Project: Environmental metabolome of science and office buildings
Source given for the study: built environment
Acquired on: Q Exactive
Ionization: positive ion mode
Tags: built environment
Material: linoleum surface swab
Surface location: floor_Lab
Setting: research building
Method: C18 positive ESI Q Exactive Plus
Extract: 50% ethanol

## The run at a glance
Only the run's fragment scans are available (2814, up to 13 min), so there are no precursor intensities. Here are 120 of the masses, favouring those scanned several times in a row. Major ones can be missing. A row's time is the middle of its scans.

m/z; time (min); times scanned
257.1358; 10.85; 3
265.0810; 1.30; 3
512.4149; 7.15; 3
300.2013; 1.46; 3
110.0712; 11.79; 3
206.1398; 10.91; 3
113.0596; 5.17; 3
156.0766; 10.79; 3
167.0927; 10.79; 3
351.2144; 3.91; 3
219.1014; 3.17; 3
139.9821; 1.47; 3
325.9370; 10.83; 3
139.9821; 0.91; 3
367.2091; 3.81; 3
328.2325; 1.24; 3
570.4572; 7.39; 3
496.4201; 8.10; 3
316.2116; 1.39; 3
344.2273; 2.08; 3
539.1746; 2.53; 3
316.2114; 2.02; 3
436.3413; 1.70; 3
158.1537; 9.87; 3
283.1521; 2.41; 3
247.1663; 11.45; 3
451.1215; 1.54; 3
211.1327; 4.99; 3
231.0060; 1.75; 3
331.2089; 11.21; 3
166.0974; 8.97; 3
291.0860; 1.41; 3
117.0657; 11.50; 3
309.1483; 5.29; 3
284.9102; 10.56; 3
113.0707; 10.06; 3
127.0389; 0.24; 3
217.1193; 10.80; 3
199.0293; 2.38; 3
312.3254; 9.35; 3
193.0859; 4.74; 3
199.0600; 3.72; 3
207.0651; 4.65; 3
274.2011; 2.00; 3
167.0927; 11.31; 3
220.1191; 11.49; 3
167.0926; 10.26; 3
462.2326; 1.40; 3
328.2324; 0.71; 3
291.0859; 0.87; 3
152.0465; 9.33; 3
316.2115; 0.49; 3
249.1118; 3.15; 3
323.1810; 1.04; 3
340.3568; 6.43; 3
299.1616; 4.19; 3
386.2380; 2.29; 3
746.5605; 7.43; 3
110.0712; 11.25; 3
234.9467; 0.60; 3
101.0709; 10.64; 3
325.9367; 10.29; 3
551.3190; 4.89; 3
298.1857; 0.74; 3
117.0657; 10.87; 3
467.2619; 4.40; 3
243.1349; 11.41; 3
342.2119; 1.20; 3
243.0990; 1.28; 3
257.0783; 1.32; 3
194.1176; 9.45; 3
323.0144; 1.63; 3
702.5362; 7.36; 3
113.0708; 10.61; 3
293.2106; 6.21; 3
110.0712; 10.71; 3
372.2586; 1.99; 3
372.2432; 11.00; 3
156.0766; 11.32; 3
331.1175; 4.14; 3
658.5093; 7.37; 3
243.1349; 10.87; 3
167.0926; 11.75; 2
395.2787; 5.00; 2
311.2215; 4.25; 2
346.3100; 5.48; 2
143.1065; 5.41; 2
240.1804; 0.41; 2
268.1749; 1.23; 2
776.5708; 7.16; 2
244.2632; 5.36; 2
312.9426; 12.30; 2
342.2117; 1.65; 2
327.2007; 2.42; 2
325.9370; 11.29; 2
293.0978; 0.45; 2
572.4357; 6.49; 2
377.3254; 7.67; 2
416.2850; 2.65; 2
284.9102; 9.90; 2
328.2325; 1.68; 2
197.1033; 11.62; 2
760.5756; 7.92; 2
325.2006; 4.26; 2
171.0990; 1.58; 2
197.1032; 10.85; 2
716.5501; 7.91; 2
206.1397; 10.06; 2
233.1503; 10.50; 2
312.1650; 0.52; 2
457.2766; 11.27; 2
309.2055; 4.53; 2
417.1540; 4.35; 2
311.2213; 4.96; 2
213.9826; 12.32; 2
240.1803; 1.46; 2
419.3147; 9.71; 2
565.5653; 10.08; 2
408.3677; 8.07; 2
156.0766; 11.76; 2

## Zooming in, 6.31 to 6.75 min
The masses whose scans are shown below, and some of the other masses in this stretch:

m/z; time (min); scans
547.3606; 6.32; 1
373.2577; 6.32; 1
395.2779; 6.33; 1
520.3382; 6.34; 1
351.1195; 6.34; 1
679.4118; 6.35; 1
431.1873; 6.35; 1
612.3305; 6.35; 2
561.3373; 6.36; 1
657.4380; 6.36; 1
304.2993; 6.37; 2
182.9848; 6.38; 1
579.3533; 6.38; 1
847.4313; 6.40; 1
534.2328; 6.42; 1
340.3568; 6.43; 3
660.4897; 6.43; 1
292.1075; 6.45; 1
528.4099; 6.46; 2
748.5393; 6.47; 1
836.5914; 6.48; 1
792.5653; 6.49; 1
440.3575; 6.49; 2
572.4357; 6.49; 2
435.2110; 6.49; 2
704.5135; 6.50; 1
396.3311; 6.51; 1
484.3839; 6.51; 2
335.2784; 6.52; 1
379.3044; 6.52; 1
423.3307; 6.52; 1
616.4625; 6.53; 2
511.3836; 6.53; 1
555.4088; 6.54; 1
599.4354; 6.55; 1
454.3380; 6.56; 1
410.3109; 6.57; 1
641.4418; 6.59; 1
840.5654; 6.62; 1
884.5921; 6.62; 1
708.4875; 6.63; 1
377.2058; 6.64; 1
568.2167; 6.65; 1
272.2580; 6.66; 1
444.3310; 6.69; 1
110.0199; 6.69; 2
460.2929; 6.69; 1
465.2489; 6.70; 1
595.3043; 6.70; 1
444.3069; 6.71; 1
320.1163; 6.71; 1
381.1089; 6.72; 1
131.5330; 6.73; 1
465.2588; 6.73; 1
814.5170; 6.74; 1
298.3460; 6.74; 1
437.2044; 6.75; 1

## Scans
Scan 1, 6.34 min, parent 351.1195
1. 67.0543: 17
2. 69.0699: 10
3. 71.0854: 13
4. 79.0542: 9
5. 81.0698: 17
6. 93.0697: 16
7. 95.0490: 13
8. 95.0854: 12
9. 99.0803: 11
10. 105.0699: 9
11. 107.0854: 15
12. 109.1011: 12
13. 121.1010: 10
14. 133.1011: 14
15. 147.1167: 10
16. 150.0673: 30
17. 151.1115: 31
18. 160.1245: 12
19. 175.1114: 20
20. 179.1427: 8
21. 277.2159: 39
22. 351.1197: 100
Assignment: Composition C19H20NaO5+; not identified further. Estimated probability 0.97. Class: Benzene and substituted derivatives. Another ion of the same compound would help confirm this.
Peaks:
- 67.0543 C5H7+
- 69.0699 C5H9+
- 71.0854 C5H11+
- 79.0542 C6H7+
- 81.0698 C6H9+
- 93.0697 C7H9+
- 95.0490 C6H7O+
- 95.0854 C7H11+
- 99.0803 C6H11O+
- 105.0699 C8H9+
- 107.0854 C8H11+
- 109.1011 C8H13+
- 121.1010 C9H13+
- 133.1011 C10H13+
- 147.1167 C11H15+
- 150.0673 C9H10O2+•
- 151.1115 C10H15O+
- 160.1245 C12H16+•
- 175.1114 C12H15O+
- 351.1197 precursor

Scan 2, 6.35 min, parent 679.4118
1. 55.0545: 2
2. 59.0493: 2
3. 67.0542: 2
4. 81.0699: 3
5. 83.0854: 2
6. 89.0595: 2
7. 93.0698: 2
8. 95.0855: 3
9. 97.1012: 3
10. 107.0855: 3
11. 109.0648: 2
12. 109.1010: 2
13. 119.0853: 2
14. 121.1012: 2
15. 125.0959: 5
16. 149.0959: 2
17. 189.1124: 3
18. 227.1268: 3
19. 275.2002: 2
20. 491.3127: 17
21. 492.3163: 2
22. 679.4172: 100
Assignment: Small ions: 149.0959 C10H13O+, 125.0959 C8H13O+, 121.1012 C9H13+, 119.0853 C9H11+, 109.1010 C8H13+, 109.0648 C7H9O+, 107.0855 C8H11+, 97.1012 C7H13+, 95.0855 C7H11+, 93.0698 C7H9+, 89.0595 C4H9O2+, 83.0854 C6H11+, 81.0699 C6H9+, 67.0542 C5H7+, 59.0493 C3H7O+, 55.0545 C4H7+.

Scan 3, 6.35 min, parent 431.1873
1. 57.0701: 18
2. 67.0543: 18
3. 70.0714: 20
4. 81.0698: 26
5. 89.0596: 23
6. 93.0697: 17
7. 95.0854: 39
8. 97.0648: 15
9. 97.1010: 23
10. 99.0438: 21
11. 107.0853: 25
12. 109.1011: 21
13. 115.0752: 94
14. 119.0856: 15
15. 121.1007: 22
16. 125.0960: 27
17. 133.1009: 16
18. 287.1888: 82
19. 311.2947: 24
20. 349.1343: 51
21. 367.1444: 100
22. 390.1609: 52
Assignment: Small ions: 133.1009 C10H13+, 125.0960 C8H13O+, 121.1007 C9H13+, 119.0856 C9H11+, 115.0752 C6H11O2+, 109.1011 C8H13+, 107.0853 C8H11+, 99.0438 C5H7O2+, 97.1010 C7H13+, 97.0648 C6H9O+, 95.0854 C7H11+, 93.0697 C7H9+, 89.0596 C4H9O2+, 81.0698 C6H9+, 67.0543 C5H7+, 57.0701 C4H9+.

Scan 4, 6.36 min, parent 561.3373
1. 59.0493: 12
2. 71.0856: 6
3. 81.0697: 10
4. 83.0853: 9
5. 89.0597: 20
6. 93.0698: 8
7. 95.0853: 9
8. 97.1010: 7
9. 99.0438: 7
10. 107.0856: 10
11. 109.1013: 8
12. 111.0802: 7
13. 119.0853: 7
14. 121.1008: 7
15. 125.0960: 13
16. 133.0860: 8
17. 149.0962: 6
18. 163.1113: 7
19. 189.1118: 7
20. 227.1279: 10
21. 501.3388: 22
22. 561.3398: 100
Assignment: Tentative composition C30H50NaO8+. This scan alone may not settle the call. Estimated probability 0.64.
Peaks:
- 59.0493 C3H7O+
- 71.0856 C5H11+
- 81.0697 C6H9+
- 83.0853 C6H11+
- 93.0698 C7H9+
- 95.0853 C7H11+
- 97.1010 C7H13+
- 99.0438 C5H7O2+
- 107.0856 C8H11+
- 109.1013 C8H13+
- 111.0802 C7H11O+
- 119.0853 C9H11+
- 121.1008 C9H13+
- 125.0960 C8H13O+
- 149.0962 C10H13O+
- 163.1113 C11H15O+
- 189.1118 C9H17O4+
- 227.1279 C12H19O4+
- 561.3398 precursor

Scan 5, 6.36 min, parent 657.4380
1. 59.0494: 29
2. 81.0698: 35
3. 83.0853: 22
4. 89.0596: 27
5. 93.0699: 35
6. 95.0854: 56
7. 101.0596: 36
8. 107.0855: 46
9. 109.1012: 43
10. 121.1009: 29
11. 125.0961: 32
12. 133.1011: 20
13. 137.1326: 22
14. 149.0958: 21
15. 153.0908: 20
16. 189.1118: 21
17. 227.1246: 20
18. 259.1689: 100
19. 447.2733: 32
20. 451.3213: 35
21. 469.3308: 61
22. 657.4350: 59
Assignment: Small ions: 153.0908 C9H13O2+, 149.0958 C10H13O+, 137.1326 C10H17+, 133.1011 C10H13+, 125.0961 C8H13O+, 121.1009 C9H13+, 109.1012 C8H13+, 107.0855 C8H11+, 101.0596 C5H9O2+, 95.0854 C7H11+, 93.0699 C7H9+, 89.0596 C4H9O2+, 83.0853 C6H11+, 81.0698 C6H9+, 59.0494 C3H7O+.

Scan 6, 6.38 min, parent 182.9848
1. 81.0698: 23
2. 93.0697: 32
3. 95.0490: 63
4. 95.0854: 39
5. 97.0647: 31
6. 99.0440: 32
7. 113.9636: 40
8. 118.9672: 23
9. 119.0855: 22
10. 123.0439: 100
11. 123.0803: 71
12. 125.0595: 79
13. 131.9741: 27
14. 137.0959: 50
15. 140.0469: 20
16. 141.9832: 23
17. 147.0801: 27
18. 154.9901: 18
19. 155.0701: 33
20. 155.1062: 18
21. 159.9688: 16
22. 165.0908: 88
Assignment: Likely inorganic or metal-containing ion. This scan alone may not settle the call. Estimated probability 0.78.

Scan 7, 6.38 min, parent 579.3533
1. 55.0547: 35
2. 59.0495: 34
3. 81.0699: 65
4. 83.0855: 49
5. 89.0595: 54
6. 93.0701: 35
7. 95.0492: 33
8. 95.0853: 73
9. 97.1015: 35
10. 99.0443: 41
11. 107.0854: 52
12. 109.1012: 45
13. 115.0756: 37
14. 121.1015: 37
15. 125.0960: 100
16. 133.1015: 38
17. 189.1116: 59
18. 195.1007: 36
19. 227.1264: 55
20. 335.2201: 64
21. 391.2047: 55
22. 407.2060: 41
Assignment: Small ions: 133.1015 C10H13+, 125.0960 C8H13O+, 121.1015 C9H13+, 115.0756 C6H11O2+, 109.1012 C8H13+, 107.0854 C8H11+, 99.0443 C5H7O2+, 97.1015 C7H13+, 95.0853 C7H11+, 95.0492 C6H7O+, 93.0701 C7H9+, 89.0595 C4H9O2+, 83.0855 C6H11+, 81.0699 C6H9+, 59.0495 C3H7O+.

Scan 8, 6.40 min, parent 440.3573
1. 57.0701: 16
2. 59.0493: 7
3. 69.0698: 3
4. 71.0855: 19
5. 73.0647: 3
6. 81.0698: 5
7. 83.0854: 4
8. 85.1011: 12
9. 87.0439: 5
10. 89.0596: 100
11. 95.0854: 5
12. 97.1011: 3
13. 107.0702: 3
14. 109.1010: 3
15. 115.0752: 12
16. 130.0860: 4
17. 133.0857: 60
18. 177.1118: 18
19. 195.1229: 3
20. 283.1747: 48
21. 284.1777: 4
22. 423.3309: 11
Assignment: [M+NH4]+ of C22H46O7; a weak lead is CCCCCCCCCCOCCOCCOCCOCCOCCOCCO or something close to it. Estimated probability 0.61. Class: Organooxygen compounds.
Peaks:
- 57.0701 C4H9+
- 59.0493 C3H7O+
- 71.0855 C5H11+
- 81.0698 C6H9+
- 83.0854 C6H11+
- 85.1011 C6H13+
- 87.0439 C4H7O2+
- 89.0596 C4H9O2+
- 95.0854 C7H11+
- 115.0752 C6H11O2+
- 133.0857 C6H13O3+
- 177.1118 C8H17O4+
- 283.1747 C12H27O7+
- 423.3309 C22H47O7+ (loss of NH3)

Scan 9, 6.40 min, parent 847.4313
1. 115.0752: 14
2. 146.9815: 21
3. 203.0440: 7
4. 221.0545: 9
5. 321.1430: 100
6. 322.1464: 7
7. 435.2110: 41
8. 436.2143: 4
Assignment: Tentative composition C36H74NaO16P2+. Estimated probability 0.80.
Peaks:
- 115.0752 C6H11O2+
- 146.9815 C2H5NaO4P+
- 203.0440 C6H13NaO4P+
- 221.0545 C6H15NaO5P+
- 321.1430 C12H27NaO6P+
Structure candidates for C18H37O8P [2M+Na]+, most likely first:
- CCCCOCCOP(=O)(OCCOCCCC)OCCOC(=O)CCC (in silico): 0.14
- CCCCOCCOP(=O)(OCCOCCCC)OCCOC(=O)C(C)C (in silico): 0.04
- bis(2-butoxyethyl) 2-(4-oxobutoxy)ethyl phosphate, CCCCOCCOP(=O)(OCCOCCCC)OCCOCCCC=O: 0.04
- other: 0.78

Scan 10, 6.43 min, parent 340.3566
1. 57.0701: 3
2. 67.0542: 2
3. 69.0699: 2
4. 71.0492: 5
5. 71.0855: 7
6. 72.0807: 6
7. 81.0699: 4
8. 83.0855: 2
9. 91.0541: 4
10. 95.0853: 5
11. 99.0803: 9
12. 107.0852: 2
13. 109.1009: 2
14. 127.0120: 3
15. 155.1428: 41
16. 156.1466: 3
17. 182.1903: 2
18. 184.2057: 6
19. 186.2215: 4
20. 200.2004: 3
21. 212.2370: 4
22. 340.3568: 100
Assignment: Tentative composition C22H46NO+. Estimated probability 0.82.
Peaks:
- 57.0701 C4H9+
- 67.0542 C5H7+
- 69.0699 C5H9+
- 71.0492 C4H7O+
- 71.0855 C5H11+
- 72.0807 C4H10N+
- 81.0699 C6H9+
- 83.0855 C6H11+
- 95.0853 C7H11+
- 99.0803 C6H11O+
- 109.1009 C8H13+
- 155.1428 C10H19O+
- 182.1903 C12H24N+
- 184.2057 C12H26N+
- 186.2215 C12H28N+
- 200.2004 C12H26NO+
- 212.2370 C14H30N+
- 340.3568 precursor
Structure candidates for C22H46NO [M]+, most likely first:
- CCCCCCCCCC[N+](C)(C)CCCCC(=O)CCCCC (in silico): 0.15
- other: 0.85

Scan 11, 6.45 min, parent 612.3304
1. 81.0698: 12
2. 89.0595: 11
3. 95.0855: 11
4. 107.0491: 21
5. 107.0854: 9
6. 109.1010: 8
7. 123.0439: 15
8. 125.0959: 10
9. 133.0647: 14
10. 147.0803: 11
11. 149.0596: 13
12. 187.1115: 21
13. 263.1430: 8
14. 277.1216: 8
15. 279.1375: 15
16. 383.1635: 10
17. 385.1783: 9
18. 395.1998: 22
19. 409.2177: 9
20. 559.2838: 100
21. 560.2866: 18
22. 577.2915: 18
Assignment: C38H46NO6+; most likely C38H42O6 as [M+NH4]+. No structure assigned. Estimated probability 0.92.
Peaks:
- 81.0698 C6H9+
- 95.0855 C7H11+
- 107.0491 C7H7O+
- 107.0854 C8H11+
- 109.1010 C8H13+
- 123.0439 C7H7O2+
- 125.0959 C8H13O+
- 133.0647 C9H9O+
- 147.0803 C10H11O+
- 149.0596 C9H9O2+
- 187.1115 C13H15O+
- 263.1430 C19H19O+
- 277.1216 C19H17O2+
- 279.1375 C19H19O2+
- 383.1635 C26H23O3+
- 385.1783 C26H25O3+
- 395.1998 C28H27O2+
- 559.2838 C38H39O4+ (loss of 2 H2O + NH3)

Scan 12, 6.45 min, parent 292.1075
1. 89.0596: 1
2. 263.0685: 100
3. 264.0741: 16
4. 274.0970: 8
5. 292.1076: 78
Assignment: Likely 1-amino-4-(ethylamino)-9,10-dioxoanthracene-2-carbonitrile, CCNc1cc(C#N)c(N)c2c1C(=O)c1ccccc1C2=O (C17H13N3O2, [M+H]+). Estimated probability 0.71. Class: Anthracenes.
Peaks:
- 263.0685 C15H9N3O2+•
- 274.0970 C17H12N3O+ (loss of H2O)
- 292.1076 precursor
Structure candidates for C17H13N3O2 [M+H]+, most likely first:
- 1-amino-4-(ethylamino)-9,10-dioxoanthracene-2-carbonitrile, CCNc1cc(C#N)c(N)c2c1C(=O)c1ccccc1C2=O: 0.71
- other: 0.29

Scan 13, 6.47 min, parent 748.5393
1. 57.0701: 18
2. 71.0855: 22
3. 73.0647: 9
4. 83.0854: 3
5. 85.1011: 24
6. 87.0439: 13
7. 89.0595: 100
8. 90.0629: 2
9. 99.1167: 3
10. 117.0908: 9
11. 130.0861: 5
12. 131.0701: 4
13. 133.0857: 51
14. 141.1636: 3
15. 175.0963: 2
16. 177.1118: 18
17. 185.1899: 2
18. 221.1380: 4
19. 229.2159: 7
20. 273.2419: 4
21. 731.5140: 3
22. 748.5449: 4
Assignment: [M+NH4]+ of C36H74O14; a weak lead is CCCCCCCCCCOCCOCCOCCOCCOCCOCCOCCOCCOCCOCCOCCOCCOCCO or something close to it. Estimated probability 0.60. Class: Organooxygen compounds.
Peaks:
- 57.0701 C4H9+
- 71.0855 C5H11+
- 73.0647 C4H9O+
- 85.1011 C6H13+
- 87.0439 C4H7O2+
- 89.0595 C4H9O2+
- 117.0908 C6H13O2+
- 133.0857 C6H13O3+
- 177.1118 C8H17O4+
- 229.2159 C14H29O2+
- 273.2419 C16H33O3+
- 748.5449 precursor

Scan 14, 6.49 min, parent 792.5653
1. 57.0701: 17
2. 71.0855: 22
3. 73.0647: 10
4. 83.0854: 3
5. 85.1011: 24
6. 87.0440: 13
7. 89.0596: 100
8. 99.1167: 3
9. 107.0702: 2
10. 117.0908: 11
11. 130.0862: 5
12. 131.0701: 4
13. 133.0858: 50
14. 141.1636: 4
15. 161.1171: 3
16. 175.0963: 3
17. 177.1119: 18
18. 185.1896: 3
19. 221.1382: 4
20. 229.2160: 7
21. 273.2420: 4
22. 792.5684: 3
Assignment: Likely CCCCCCCCCCOCCOCCOCCOCCOCCOCCOCCOCCOCCOCCOCCOCCOCCOCCO or a close isomer (C38H78O15, [M+NH4]+). Estimated probability 0.71. Class: Organooxygen compounds.
Peaks:
- 57.0701 C4H9+
- 71.0855 C5H11+
- 73.0647 C4H9O+
- 85.1011 C6H13+
- 87.0440 C4H7O2+
- 89.0596 C4H9O2+
- 117.0908 C6H13O2+
- 131.0701 C6H11O3+
- 133.0858 C6H13O3+
- 177.1119 C8H17O4+
- 229.2160 C14H29O2+
- 273.2420 C16H33O3+
- 792.5684 precursor

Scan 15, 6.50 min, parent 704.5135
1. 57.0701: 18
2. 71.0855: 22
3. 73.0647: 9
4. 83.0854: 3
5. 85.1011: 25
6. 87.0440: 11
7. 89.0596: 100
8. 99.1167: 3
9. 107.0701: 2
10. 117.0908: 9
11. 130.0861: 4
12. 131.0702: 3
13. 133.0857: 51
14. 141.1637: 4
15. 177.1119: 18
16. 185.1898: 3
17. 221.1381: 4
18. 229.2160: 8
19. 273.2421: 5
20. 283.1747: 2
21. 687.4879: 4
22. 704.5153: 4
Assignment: [M+NH4]+ of C34H70O13; a weak lead is CCCCCCCCCCOCCOCCOCCOCCOCCOCCOCCOCCOCCOCCOCCOCCO or something close to it. Estimated probability 0.53. Class: Organooxygen compounds.
Peaks:
- 57.0701 C4H9+
- 71.0855 C5H11+
- 73.0647 C4H9O+
- 85.1011 C6H13+
- 87.0440 C4H7O2+
- 89.0596 C4H9O2+
- 117.0908 C6H13O2+
- 133.0857 C6H13O3+
- 177.1119 C8H17O4+
- 229.2160 C14H29O2+
- 273.2421 C16H33O3+
- 704.5153 precursor

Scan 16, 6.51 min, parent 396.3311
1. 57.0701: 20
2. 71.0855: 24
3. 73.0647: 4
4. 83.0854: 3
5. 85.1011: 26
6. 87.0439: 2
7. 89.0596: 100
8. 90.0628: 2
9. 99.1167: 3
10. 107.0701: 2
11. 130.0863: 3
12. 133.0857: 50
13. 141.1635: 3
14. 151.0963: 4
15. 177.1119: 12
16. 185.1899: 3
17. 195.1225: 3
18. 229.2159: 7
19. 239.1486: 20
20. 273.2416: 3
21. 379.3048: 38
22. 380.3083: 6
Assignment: [M+NH4]+ of C20H42O6; a weak lead is 2-[2-[2-[2-(2-decoxyethoxy)ethoxy]ethoxy]ethoxy]ethanol, CCCCCCCCCCOCCOCCOCCOCCOCCO or something close to it. Estimated probability 0.53. Class: Organooxygen compounds.
Peaks:
- 57.0701 C4H9+
- 71.0855 C5H11+
- 73.0647 C4H9O+
- 85.1011 C6H13+
- 89.0596 C4H9O2+
- 133.0857 C6H13O3+
- 177.1119 C8H17O4+
- 239.1486 C10H23O6+
- 379.3048 C20H43O6+ (loss of NH3)

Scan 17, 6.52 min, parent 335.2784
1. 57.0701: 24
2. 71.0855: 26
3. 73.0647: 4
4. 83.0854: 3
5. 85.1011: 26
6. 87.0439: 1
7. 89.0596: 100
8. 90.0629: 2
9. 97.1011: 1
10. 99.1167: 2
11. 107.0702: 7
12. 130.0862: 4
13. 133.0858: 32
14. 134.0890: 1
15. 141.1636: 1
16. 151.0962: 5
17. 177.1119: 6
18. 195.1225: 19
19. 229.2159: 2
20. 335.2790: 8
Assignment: [M+H]+ of C18H38O5; a weak lead is 2-[2-[2-(2-decoxyethoxy)ethoxy]ethoxy]ethanol, CCCCCCCCCCOCCOCCOCCOCCO or something close to it. Estimated probability 0.70. Class: Organooxygen compounds.
Peaks:
- 57.0701 C4H9+
- 71.0855 C5H11+
- 85.1011 C6H13+
- 107.0702 C4H11O3+
- 151.0962 C6H15O4+
- 195.1225 C8H19O5+
- 335.2790 precursor

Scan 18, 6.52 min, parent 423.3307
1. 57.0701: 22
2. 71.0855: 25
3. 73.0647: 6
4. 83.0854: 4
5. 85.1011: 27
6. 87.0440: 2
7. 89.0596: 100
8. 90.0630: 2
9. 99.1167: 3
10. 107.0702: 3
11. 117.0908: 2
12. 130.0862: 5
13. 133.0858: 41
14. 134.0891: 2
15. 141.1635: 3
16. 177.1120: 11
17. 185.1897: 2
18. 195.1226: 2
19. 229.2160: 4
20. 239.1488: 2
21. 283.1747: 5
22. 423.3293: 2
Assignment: Comes out with scan 8, and together they fit one molecule, C22H46O7, as [M+NH4]+ there and [M+H]+ here. [M+H]+ of C22H46O7; a weak lead is CCCCCCCCCCOCCOCCOCCOCCOCCOCCO or something close to it. Estimated probability 0.60. Class: Organooxygen compounds.
Peaks:
- 57.0701 C4H9+
- 71.0855 C5H11+
- 73.0647 C4H9O+
- 85.1011 C6H13+
- 89.0596 C4H9O2+
- 133.0858 C6H13O3+
- 177.1120 C8H17O4+
- 283.1747 C12H27O7+
- 423.3293 precursor

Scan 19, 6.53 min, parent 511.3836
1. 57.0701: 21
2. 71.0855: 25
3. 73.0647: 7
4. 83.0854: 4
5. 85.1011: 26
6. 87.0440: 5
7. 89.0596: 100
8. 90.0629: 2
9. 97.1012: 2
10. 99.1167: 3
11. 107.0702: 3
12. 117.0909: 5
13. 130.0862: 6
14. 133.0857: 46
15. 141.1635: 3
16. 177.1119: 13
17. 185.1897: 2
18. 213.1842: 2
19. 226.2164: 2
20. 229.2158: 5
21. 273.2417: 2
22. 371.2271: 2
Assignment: [M+H]+ of C26H54O9; a weak lead is CCCCCCCCCCOCCOCCOCCOCCOCCOCCOCCOCCO or something close to it. Estimated probability 0.62. Class: Organooxygen compounds.
Peaks:
- 57.0701 C4H9+
- 71.0855 C5H11+
- 73.0647 C4H9O+
- 85.1011 C6H13+
- 87.0440 C4H7O2+
- 89.0596 C4H9O2+
- 117.0909 C6H13O2+
- 133.0857 C6H13O3+
- 177.1119 C8H17O4+
- 229.2158 C14H29O2+

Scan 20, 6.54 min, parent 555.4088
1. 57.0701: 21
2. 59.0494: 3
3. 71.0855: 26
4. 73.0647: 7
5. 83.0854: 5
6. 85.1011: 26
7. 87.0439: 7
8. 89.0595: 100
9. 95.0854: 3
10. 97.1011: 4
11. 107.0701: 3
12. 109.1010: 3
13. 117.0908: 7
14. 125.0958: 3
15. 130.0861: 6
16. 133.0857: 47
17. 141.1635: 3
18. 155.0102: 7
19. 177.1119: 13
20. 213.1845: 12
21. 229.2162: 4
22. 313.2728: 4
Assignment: [M+H]+ of C28H58O10; a weak lead is CCCCCCCCCCOCCOCCOCCOCCOCCOCCOCCOCCOCCO or something close to it. Estimated probability 0.51. Class: Organooxygen compounds.
Peaks:
- 57.0701 C4H9+
- 71.0855 C5H11+
- 73.0647 C4H9O+
- 83.0854 C6H11+
- 85.1011 C6H13+
- 87.0439 C4H7O2+
- 89.0595 C4H9O2+
- 117.0908 C6H13O2+
- 133.0857 C6H13O3+
- 177.1119 C8H17O4+
- 213.1845 C13H25O2+

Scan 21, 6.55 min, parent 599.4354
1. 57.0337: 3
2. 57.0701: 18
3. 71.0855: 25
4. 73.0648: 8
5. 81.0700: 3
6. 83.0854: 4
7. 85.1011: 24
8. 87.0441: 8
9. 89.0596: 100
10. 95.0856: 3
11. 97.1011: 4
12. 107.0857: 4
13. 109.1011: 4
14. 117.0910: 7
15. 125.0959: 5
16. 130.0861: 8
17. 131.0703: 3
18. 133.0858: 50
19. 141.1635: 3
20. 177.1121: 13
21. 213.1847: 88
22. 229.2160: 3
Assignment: [M+H]+ of C30H62O11; a weak lead is CCCCCCCCCCOCCOCCOCCOCCOCCOCCOCCOCCOCCOCCO or something close to it. Estimated probability 0.57.
Peaks:
- 57.0701 C4H9+
- 71.0855 C5H11+
- 73.0648 C4H9O+
- 83.0854 C6H11+
- 85.1011 C6H13+
- 87.0441 C4H7O2+
- 89.0596 C4H9O2+
- 107.0857 C8H11+
- 117.0910 C6H13O2+
- 125.0959 C8H13O+
- 133.0858 C6H13O3+
- 177.1121 C8H17O4+
- 213.1847 C13H25O2+

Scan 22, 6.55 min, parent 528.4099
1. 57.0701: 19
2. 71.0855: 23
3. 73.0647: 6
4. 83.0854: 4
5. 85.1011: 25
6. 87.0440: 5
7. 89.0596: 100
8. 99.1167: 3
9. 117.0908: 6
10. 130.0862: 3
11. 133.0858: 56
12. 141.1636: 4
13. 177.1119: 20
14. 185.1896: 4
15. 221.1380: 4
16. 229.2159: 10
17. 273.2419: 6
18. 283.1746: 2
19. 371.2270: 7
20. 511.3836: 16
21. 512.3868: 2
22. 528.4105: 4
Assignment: Elutes with scan 19, and the two masses fit one molecule, C26H54O9, as [M+H]+ there and [M+NH4]+ here. Likely CCCCCCCCCCOCCOCCOCCOCCOCCOCCOCCOCCO or a close isomer (C26H54O9, [M+NH4]+). Estimated probability 0.71. Class: Organooxygen compounds.
Peaks:
- 57.0701 C4H9+
- 71.0855 C5H11+
- 73.0647 C4H9O+
- 85.1011 C6H13+
- 87.0440 C4H7O2+
- 89.0596 C4H9O2+
- 117.0908 C6H13O2+
- 133.0858 C6H13O3+
- 141.1636 C10H21+
- 177.1119 C8H17O4+
- 221.1380 C10H21O5+
- 229.2159 C14H29O2+
- 273.2419 C16H33O3+
- 371.2270 C16H35O9+
- 511.3836 C26H55O9+ (loss of NH3)
- 528.4105 precursor

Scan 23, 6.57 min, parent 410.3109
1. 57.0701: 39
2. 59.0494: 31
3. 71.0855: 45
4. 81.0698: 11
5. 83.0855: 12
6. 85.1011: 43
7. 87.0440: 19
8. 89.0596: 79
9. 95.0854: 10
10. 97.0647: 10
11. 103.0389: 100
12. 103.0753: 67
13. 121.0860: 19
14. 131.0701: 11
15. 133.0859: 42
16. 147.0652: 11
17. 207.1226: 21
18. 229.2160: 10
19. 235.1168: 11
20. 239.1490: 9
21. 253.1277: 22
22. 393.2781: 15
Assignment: C20H44NO7+; most likely C20H40O7 as [M+NH4]+. No structure assigned. Estimated probability 0.92.
Peaks:
- 57.0701 C4H9+
- 59.0494 C3H7O+
- 71.0855 C5H11+
- 81.0698 C6H9+
- 83.0855 C6H11+
- 85.1011 C6H13+
- 87.0440 C4H7O2+
- 89.0596 C4H9O2+
- 95.0854 C7H11+
- 97.0647 C6H9O+
- 103.0389 C4H7O3+
- 103.0753 C5H11O2+
- 121.0860 C5H13O3+
- 131.0701 C6H11O3+
- 133.0859 C6H13O3+
- 147.0652 C6H11O4+
- 207.1226 C9H19O5+
- 229.2160 C14H29O2+
- 239.1490 C10H23O6+
- 253.1277 C10H21O7+
Structure candidates for C20H40O7 [M+NH4]+, most likely first:
- 2-[2-[2-[2-(2-decoxyethoxy)ethoxy]ethoxy]ethoxy]acetic acid, CCCCCCCCCCOCCOCCOCCOCCOCC(=O)O: 0.27
- other: 0.73

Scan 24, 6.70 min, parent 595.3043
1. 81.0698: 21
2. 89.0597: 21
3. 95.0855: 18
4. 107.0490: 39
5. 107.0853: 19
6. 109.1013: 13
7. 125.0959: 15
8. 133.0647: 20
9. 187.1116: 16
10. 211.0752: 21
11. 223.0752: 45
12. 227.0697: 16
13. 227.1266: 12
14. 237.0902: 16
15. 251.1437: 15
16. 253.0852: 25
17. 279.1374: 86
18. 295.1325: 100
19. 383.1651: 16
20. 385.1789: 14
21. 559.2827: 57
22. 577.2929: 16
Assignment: Level 4: C38H43O6+.
Peaks:
- 81.0698 C6H9+
- 95.0855 C7H11+
- 107.0490 C7H7O+
- 107.0853 C8H11+
- 109.1013 C8H13+
- 125.0959 C8H13O+
- 133.0647 C9H9O+
- 187.1116 C13H15O+
- 211.0752 C14H11O2+
- 223.0752 C15H11O2+
- 227.0697 C14H11O3+
- 227.1266 C12H19O4+
- 237.0902 C16H13O2+
- 251.1437 C18H19O+
- 253.0852 C16H13O3+
- 279.1374 C19H19O2+
- 295.1325 C19H19O3+
- 385.1789 C26H25O3+
- 559.2827 C38H39O4+ (loss of 2 H2O)
- 577.2929 C38H41O5+ (loss of H2O)

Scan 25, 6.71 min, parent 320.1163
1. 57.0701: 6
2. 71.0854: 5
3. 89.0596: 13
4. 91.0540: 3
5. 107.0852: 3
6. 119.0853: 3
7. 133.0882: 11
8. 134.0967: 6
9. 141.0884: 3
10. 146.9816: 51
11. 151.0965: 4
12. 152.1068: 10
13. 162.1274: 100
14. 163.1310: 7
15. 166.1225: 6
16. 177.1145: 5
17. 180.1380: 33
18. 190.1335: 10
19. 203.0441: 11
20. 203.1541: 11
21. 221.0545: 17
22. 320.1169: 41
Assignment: Small ions: 166.1225 C10H16NO+, 162.1274 C11H16N+, 152.1068 C9H14NO+, 134.0967 C9H12N+, 89.0596 C4H9O2+, 57.0701 C4H9+.

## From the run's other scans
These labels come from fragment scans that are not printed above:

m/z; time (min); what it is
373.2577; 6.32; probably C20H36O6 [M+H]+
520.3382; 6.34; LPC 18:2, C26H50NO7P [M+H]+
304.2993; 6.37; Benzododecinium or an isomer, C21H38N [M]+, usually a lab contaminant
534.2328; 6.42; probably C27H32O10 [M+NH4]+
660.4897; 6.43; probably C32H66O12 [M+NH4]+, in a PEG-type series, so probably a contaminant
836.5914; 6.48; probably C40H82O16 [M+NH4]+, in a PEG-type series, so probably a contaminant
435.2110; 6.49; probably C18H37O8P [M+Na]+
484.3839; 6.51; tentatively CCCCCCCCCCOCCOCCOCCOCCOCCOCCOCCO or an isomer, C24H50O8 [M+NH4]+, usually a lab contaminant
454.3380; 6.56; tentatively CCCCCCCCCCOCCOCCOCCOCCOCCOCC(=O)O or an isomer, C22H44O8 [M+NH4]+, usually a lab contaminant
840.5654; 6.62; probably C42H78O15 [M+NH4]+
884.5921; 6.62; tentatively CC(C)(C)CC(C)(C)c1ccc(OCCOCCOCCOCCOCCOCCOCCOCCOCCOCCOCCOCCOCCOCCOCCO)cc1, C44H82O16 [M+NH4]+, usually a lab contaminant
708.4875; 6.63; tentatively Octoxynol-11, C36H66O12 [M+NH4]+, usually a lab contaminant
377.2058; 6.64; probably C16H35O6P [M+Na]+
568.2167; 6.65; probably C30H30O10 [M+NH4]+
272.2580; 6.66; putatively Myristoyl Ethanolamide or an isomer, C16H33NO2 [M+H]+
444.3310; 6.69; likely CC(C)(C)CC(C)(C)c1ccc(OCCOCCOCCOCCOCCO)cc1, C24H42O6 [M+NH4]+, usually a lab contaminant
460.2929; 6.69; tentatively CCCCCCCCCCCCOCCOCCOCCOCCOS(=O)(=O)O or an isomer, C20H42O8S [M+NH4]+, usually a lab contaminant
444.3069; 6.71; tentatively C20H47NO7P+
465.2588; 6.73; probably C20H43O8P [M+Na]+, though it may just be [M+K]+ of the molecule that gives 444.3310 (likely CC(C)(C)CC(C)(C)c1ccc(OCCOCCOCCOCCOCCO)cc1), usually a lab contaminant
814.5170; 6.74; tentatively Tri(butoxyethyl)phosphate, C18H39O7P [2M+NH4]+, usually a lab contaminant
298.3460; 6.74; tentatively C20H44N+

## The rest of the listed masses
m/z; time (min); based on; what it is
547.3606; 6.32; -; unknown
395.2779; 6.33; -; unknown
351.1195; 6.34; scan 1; probably C19H20NaO5+
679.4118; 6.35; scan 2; unknown
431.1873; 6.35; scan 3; unknown
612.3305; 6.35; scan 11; probably C38H42O6 [M+NH4]+
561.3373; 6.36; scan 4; tentatively C30H50NaO8+
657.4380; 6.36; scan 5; unknown
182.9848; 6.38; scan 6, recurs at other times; probably an inorganic or metal-containing ion (perhaps background, or a peak's tail)
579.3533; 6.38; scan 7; unknown
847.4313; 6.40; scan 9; tentatively C36H74NaO16P2+
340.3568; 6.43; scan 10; tentatively C22H46NO+
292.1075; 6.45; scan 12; likely 1-amino-4-(ethylamino)-9,10-dioxoanthracene-2-carbonitrile, C17H13N3O2 [M+H]+
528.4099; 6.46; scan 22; likely CCCCCCCCCCOCCOCCOCCOCCOCCOCCOCCOCCO or an isomer, C26H54O9 [M+NH4]+, usually a lab contaminant
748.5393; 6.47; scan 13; tentatively CCCCCCCCCCOCCOCCOCCOCCOCCOCCOCCOCCOCCOCCOCCOCCOCCO or an isomer, C36H74O14 [M+NH4]+, usually a lab contaminant
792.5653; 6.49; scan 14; likely CCCCCCCCCCOCCOCCOCCOCCOCCOCCOCCOCCOCCOCCOCCOCCOCCOCCO or an isomer, C38H78O15 [M+NH4]+, usually a lab contaminant
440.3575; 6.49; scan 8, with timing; probably [M+NH4]+ of the molecule that gives 423.3307 (tentatively CCCCCCCCCCOCCOCCOCCOCCOCCOCCO or an isomer), usually a lab contaminant
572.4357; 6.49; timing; probably [M+NH4]+ of the molecule that gives 555.4088 (tentatively CCCCCCCCCCOCCOCCOCCOCCOCCOCCOCCOCCOCCO or an isomer), usually a lab contaminant
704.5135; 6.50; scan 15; tentatively CCCCCCCCCCOCCOCCOCCOCCOCCOCCOCCOCCOCCOCCOCCOCCO or an isomer, C34H70O13 [M+NH4]+, usually a lab contaminant
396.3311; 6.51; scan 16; tentatively 2-[2-[2-[2-(2-decoxyethoxy)ethoxy]ethoxy]ethoxy]ethanol or an isomer, C20H42O6 [M+NH4]+, usually a lab contaminant
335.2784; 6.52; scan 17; tentatively 2-[2-[2-(2-decoxyethoxy)ethoxy]ethoxy]ethanol or an isomer, C18H38O5 [M+H]+, usually a lab contaminant
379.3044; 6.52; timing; probably [M+H]+ of the molecule that gives 396.3311 (C20H42O6), usually a lab contaminant
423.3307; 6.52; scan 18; tentatively CCCCCCCCCCOCCOCCOCCOCCOCCOCCO or an isomer, C22H46O7 [M+H]+, usually a lab contaminant
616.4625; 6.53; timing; probably [M+NH4]+ of the molecule that gives 599.4354 (tentatively CCCCCCCCCCOCCOCCOCCOCCOCCOCCOCCOCCOCCOCCO or an isomer), usually a lab contaminant
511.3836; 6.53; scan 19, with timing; probably [M+H]+ of the molecule that gives 528.4099 (likely CCCCCCCCCCOCCOCCOCCOCCOCCOCCOCCOCCO or an isomer), usually a lab contaminant
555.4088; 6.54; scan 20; tentatively CCCCCCCCCCOCCOCCOCCOCCOCCOCCOCCOCCOCCO or an isomer, C28H58O10 [M+H]+, usually a lab contaminant
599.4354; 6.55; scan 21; tentatively CCCCCCCCCCOCCOCCOCCOCCOCCOCCOCCOCCOCCOCCO or an isomer, C30H62O11 [M+H]+, usually a lab contaminant
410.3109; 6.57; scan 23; probably C20H40O7 [M+NH4]+
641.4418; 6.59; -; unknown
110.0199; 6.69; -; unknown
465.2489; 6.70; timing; probably [M+Na]+ of the molecule that gives 460.2929 (tentatively CCCCCCCCCCCCOCCOCCOCCOCCOS(=O)(=O)O or an isomer), usually a lab contaminant
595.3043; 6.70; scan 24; C38H43O6+
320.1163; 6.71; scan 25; unknown
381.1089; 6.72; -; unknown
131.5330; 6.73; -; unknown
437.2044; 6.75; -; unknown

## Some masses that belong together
- At 6.46 min, 2 masses probably come from one molecule, likely CCCCCCCCCCOCCOCCOCCOCCOCCOCCOCCOCCO or an isomer (C26H54O9), usually a lab contaminant: 528.4099 [M+NH4]+ and 511.3836 [M+H]+.
- At 6.51 min, 2 masses probably come from one molecule, tentatively 2-[2-[2-[2-(2-decoxyethoxy)ethoxy]ethoxy]ethoxy]ethanol or an isomer (C20H42O6), usually a lab contaminant: 396.3311 [M+NH4]+ and 379.3044 [M+H]+.
- At 6.52 min, 2 masses probably come from one molecule, tentatively CCCCCCCCCCOCCOCCOCCOCCOCCOCCO or an isomer (C22H46O7), usually a lab contaminant: 423.3307 [M+H]+ and 440.3575 [M+NH4]+.
- At 6.54 min, 2 masses probably come from one molecule, tentatively CCCCCCCCCCOCCOCCOCCOCCOCCOCCOCCOCCOCCO or an isomer (C28H58O10), usually a lab contaminant: 555.4088 [M+H]+ and 572.4357 [M+NH4]+.
- At 6.55 min, 2 masses probably come from one molecule, tentatively CCCCCCCCCCOCCOCCOCCOCCOCCOCCOCCOCCOCCOCCO or an isomer (C30H62O11), usually a lab contaminant: 599.4354 [M+H]+ and 616.4625 [M+NH4]+.
- At 6.69 min, 2 masses probably come from one molecule, tentatively CCCCCCCCCCCCOCCOCCOCCOCCOS(=O)(=O)O or an isomer (C20H42O8S), usually a lab contaminant: 460.2929 [M+NH4]+ and 465.2489 [M+Na]+.